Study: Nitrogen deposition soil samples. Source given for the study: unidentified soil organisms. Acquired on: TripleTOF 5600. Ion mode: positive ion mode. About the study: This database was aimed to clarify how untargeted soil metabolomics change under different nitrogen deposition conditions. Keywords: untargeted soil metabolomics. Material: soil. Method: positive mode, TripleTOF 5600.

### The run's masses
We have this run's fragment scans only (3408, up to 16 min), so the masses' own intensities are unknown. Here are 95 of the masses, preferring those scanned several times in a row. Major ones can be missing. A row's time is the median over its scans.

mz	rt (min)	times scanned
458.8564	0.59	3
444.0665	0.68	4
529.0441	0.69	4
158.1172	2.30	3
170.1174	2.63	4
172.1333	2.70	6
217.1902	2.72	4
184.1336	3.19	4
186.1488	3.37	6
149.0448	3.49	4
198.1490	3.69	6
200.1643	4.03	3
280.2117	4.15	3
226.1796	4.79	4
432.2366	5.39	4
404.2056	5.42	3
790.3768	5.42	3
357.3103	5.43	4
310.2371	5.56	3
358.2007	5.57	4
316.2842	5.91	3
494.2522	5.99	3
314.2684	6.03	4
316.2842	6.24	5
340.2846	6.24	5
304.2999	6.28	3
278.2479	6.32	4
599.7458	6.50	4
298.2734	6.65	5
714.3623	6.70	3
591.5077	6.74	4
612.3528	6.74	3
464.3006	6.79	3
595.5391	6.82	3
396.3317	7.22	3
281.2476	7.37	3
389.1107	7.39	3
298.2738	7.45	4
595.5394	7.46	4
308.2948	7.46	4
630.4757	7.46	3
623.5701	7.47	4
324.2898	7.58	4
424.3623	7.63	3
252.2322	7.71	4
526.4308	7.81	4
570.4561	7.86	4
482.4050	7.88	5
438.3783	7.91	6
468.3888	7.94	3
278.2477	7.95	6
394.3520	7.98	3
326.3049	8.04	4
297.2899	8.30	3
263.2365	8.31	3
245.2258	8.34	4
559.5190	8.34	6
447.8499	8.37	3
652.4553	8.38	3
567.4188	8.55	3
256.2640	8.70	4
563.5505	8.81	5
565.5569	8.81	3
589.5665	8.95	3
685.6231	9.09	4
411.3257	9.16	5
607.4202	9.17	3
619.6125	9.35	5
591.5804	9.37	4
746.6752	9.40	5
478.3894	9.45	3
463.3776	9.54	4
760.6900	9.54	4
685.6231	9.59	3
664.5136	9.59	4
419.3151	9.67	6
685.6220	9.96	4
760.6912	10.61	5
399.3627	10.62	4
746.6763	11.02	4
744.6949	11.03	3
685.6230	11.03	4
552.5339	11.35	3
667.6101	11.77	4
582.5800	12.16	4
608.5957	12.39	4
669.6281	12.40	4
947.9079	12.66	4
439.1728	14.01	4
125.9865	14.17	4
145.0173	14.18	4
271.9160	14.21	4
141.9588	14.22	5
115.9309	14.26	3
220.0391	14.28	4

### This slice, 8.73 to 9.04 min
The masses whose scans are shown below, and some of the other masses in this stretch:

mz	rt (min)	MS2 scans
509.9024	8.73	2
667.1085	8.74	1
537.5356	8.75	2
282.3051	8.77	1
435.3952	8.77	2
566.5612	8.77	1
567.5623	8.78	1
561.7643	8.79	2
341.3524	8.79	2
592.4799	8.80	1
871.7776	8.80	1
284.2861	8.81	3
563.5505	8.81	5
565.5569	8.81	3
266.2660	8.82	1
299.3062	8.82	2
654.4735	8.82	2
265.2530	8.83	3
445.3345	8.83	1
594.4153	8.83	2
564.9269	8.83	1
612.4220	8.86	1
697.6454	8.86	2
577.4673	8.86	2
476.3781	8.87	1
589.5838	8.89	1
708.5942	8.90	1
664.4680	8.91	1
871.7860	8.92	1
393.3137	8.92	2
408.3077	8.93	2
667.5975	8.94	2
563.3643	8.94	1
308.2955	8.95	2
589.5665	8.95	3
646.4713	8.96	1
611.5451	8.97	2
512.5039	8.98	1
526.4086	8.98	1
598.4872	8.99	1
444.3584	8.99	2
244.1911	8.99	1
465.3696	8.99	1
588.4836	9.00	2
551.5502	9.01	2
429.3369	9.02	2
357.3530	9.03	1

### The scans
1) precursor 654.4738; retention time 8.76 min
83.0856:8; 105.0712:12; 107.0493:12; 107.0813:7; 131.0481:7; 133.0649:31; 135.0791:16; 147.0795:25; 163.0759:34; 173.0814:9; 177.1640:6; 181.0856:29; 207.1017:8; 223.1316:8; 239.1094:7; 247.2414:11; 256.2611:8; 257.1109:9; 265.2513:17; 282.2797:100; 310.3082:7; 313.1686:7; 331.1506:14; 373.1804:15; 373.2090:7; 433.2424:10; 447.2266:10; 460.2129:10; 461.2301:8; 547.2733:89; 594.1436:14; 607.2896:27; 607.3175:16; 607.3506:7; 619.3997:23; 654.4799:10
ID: Low-mass fragments fit 107.0813 C3H11N2O2+, 83.0856 C6H11+.

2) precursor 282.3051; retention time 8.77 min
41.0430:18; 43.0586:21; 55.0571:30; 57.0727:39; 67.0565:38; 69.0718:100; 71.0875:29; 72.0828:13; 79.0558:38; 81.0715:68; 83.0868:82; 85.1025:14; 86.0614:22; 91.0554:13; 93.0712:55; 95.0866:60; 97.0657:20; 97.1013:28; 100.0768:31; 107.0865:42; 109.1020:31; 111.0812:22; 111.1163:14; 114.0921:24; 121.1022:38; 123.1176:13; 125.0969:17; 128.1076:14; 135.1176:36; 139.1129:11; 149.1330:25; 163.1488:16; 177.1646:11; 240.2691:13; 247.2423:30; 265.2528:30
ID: Not annotated.

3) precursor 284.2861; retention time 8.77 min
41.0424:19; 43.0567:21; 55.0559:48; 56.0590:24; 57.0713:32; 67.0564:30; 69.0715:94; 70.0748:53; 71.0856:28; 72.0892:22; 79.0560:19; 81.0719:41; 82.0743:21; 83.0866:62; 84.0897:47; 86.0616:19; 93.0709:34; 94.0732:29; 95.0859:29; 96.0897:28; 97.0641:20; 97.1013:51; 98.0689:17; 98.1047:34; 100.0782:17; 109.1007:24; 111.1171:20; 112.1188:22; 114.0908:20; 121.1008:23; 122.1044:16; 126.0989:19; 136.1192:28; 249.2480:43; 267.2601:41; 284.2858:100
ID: Precursor loses NH3 to 267.2601. Low-mass fragments fit 83.0866 C6H11+, 71.0856 C5H11+.

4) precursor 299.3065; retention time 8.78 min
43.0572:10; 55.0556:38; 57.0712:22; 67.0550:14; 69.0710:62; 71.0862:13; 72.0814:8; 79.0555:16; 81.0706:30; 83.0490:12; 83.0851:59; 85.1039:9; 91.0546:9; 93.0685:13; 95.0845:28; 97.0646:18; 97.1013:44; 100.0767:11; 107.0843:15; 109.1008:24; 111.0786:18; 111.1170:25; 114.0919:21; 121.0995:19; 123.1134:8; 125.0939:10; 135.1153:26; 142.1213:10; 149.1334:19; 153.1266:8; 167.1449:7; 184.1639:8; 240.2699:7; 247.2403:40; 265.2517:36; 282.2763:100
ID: Composition C18H39N2O+; not identified further. A better scan would help confirm this.

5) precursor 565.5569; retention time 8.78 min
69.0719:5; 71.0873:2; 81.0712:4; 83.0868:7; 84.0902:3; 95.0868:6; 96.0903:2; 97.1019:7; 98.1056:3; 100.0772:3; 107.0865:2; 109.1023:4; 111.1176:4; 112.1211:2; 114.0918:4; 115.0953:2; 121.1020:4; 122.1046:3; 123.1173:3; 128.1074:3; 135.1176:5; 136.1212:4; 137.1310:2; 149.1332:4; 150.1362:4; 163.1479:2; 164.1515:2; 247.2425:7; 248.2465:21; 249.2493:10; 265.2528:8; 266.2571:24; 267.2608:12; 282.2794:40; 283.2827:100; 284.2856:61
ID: Ion formula probably C36H71N2O2+. The selected precursor is its M+2 isotope peak.

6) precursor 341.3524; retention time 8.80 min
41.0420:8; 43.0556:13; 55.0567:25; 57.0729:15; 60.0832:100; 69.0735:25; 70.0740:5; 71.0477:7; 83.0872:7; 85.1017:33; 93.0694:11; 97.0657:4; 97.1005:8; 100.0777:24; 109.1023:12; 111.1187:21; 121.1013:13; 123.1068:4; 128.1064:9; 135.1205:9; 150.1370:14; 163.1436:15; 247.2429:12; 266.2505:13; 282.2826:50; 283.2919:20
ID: C21H45N2O+; most likely C21H44N2O as [M+H]+. No structure assigned. Some main peaks are unassigned, so the spectrum may be mixed.

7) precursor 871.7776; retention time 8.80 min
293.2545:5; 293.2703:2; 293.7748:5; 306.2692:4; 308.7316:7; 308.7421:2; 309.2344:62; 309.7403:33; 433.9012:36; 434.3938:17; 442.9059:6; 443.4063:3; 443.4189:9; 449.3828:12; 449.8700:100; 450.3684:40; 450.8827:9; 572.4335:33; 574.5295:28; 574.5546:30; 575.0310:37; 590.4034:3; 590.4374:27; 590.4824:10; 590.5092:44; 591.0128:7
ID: Ion formula probably C56H103O6+. A better scan would help confirm this. Some main peaks are unassigned, so the spectrum may be mixed.

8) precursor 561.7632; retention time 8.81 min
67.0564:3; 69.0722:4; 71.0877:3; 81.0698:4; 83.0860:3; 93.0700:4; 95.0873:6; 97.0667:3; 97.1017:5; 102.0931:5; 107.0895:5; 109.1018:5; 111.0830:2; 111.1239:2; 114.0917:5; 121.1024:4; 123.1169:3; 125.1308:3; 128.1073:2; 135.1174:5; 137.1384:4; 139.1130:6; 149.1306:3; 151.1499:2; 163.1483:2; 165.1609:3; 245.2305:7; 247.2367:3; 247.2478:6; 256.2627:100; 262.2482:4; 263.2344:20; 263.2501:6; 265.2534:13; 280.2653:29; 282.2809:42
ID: Low-mass fragments fit 139.1130 C9H15O+, 97.1017 C7H13+.

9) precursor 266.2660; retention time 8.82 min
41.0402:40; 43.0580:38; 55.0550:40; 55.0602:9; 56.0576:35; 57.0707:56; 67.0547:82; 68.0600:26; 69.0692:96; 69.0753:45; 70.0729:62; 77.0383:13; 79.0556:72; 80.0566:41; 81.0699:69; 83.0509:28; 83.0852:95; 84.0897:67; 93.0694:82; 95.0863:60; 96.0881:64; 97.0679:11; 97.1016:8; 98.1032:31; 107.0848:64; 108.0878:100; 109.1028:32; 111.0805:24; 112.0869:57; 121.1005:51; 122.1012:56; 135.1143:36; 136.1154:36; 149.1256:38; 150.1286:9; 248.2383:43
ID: Low-mass fragments fit 57.0707 C4H9+, 55.0550 C4H7+.

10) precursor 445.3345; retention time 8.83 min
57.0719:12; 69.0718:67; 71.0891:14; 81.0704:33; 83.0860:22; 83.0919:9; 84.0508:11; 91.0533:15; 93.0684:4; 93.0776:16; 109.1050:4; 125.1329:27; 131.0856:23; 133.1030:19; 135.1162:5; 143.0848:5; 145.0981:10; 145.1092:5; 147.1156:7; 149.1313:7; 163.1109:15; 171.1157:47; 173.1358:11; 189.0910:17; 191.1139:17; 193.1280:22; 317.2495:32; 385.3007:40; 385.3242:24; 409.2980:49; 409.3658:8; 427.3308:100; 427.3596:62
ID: Low-mass fragments fit 131.0856 C10H11+, 125.1329 C9H17+, 83.0860 C6H11+, 81.0704 C6H9+.

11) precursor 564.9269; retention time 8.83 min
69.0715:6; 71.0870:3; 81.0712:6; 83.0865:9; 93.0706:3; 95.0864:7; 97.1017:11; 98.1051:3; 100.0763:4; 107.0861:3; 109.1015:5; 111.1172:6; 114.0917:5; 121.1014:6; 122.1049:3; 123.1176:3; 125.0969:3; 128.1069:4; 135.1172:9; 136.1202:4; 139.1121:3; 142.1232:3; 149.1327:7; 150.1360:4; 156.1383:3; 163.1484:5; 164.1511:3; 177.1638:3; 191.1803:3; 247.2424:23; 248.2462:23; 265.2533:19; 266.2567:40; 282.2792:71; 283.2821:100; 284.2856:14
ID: Low-mass fragments fit 149.1327 C11H17+, 135.1172 C10H15+, 121.1014 C9H13+, 111.1172 C8H15+, 109.1015 C8H13+, 97.1017 C7H13+, 95.0864 C7H11+, 83.0865 C6H11+.

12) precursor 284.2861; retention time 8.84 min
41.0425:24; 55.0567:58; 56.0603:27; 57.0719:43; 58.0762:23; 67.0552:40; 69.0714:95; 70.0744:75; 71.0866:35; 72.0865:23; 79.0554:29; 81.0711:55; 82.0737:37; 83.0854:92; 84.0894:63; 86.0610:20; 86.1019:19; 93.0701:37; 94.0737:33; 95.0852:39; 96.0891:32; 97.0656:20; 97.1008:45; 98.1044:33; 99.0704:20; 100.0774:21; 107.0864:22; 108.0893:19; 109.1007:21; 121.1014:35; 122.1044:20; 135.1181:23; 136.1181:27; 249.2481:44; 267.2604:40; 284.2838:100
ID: Precursor loses NH3 to 267.2604. Low-mass fragments fit 83.0854 C6H11+, 81.0711 C6H9+, 79.0554 C6H7+, 71.0866 C5H11+, 67.0552 C5H7+.

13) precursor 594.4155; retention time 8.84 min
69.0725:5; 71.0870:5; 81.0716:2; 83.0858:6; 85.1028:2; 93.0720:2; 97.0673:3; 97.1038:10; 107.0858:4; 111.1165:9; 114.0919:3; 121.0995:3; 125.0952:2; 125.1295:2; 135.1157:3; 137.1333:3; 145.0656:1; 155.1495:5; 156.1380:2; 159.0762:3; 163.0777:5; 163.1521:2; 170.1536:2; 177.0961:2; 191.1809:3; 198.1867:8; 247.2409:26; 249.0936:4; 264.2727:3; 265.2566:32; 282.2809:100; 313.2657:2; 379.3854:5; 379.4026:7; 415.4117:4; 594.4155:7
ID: Low-mass fragments fit 111.1165 C8H15+, 83.0858 C6H11+.

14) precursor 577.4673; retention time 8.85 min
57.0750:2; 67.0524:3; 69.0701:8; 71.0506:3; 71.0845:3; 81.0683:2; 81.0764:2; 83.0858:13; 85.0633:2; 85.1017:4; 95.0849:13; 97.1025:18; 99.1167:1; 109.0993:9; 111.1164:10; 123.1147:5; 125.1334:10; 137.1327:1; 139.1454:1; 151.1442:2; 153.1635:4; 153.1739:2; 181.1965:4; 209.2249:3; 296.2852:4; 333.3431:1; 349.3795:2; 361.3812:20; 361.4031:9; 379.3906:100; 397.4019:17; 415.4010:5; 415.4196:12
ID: Composition C32H65O8+; not identified further. Another ion of the same compound would help confirm this.

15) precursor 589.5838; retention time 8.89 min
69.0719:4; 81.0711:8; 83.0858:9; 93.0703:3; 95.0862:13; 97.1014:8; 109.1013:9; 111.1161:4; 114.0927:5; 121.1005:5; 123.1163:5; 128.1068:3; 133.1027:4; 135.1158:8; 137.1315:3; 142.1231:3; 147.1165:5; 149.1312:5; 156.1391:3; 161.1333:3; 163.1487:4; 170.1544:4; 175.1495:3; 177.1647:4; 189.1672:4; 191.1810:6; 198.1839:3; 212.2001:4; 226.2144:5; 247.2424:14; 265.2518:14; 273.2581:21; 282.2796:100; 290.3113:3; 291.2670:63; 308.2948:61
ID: Low-mass fragments fit 109.1013 C8H13+, 97.1014 C7H13+, 95.0862 C7H11+, 83.0858 C6H11+, 81.0711 C6H9+.

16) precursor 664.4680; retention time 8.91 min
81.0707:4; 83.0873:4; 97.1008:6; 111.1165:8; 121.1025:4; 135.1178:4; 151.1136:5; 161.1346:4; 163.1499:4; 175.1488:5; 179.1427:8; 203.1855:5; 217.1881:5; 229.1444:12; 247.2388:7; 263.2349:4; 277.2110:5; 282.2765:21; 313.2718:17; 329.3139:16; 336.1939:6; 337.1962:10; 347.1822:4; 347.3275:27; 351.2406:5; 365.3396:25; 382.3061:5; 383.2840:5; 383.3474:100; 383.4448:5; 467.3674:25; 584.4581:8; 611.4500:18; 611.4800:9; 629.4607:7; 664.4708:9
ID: Low-mass fragments fit 111.1165 C8H15+, 97.1008 C7H13+.

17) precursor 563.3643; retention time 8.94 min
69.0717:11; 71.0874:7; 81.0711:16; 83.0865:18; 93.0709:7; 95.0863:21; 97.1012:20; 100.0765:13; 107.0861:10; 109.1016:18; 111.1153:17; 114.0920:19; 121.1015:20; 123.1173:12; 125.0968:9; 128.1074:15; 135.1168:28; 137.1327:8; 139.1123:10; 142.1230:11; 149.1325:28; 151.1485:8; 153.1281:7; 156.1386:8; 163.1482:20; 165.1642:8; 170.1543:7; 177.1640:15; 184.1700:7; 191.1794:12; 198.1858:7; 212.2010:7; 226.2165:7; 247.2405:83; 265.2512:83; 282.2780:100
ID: Low-mass fragments fit 165.1642 C12H21+, 163.1482 C12H19+, 153.1281 C10H17O+, 151.1485 C11H19+, 149.1325 C11H17+, 139.1123 C9H15O+, 137.1327 C10H17+, 135.1168 C10H15+, 125.0968 C8H13O+, 123.1173 C9H15+, 121.1015 C9H13+, 114.0920 C6H12NO+, 109.1016 C8H13+, 107.0861 C8H11+, 100.0765 C5H10NO+, 97.1012 C7H13+, 95.0863 C7H11+, 93.0709 C7H9+, 83.0865 C6H11+.

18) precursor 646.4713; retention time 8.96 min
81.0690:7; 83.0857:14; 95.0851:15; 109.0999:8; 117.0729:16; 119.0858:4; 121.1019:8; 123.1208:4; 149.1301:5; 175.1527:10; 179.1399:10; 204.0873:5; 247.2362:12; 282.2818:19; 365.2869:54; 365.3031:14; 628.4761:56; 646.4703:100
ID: Low-mass fragments fit 121.1019 C9H13+, 119.0858 C9H11+, 95.0851 C7H11+, 83.0857 C6H11+.

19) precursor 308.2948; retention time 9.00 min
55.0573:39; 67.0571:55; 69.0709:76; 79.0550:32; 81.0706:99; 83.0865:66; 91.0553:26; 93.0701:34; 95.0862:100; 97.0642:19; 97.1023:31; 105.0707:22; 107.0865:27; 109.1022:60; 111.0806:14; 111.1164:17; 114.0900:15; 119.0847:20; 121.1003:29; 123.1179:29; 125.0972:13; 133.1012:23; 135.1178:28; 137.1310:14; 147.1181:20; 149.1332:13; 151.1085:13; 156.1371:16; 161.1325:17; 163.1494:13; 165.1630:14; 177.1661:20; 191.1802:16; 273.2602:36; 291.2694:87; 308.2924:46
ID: Composition C20H38NO+; not identified further. Estimated probability 1.00.
Peaks: m/z 69.0709 C5H9+; m/z 79.0550 C6H7+; m/z 81.0706 C6H9+; m/z 83.0865 C6H11+; m/z 91.0553 C7H7+; m/z 93.0701 C7H9+; m/z 95.0862 C7H11+; m/z 97.0642 C6H9O+; m/z 97.1023 C7H13+; m/z 105.0707 C8H9+; m/z 107.0865 C8H11+; m/z 109.1022 C8H13+; m/z 111.0806 C7H11O+; m/z 111.1164 C8H15+; m/z 119.0847 C9H11+; m/z 121.1003 C9H13+; m/z 123.1179 C9H15+; m/z 125.0972 C8H13O+; m/z 133.1012 C10H13+; m/z 135.1178 C10H15+; m/z 147.1181 C11H15+; m/z 149.1332 C11H17+; m/z 161.1325 C12H17+; m/z 163.1494 C12H19+; m/z 165.1630 C12H21+; m/z 191.1802 C14H23+; m/z 291.2694 C20H35O+; m/z 308.2924 C20H38NO+ precursor

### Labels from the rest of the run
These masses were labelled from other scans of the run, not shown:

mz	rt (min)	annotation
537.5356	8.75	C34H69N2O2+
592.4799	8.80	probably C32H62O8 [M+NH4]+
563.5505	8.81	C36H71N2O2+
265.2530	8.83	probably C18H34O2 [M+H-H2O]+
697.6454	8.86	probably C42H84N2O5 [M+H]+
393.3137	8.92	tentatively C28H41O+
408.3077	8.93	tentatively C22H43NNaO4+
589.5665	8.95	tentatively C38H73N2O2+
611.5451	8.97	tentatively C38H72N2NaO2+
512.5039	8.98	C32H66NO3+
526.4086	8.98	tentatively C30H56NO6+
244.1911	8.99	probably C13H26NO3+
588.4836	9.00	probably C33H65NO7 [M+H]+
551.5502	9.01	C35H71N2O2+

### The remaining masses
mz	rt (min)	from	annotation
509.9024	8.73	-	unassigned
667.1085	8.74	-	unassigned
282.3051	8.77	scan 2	unassigned
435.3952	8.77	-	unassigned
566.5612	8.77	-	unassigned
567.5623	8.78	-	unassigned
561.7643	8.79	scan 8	unassigned
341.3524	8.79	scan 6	probably C21H44N2O [M+H]+ (the spectrum may be mixed)
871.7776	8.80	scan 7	tentatively C56H103O6+ (the spectrum may be mixed)
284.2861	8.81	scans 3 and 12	unassigned
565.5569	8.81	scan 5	perhaps an isotope peak of C36H71N2O2+
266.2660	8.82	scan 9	unassigned
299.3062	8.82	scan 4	probably C18H39N2O+
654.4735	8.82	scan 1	unassigned
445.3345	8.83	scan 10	unassigned
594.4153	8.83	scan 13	unassigned
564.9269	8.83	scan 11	unassigned
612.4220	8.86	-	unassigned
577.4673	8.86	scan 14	probably C32H65O8+
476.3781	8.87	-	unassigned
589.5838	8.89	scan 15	unassigned
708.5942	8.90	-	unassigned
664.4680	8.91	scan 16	unassigned
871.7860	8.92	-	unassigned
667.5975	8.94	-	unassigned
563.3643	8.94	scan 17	unassigned
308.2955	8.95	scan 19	C20H38NO+
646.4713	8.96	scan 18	unassigned
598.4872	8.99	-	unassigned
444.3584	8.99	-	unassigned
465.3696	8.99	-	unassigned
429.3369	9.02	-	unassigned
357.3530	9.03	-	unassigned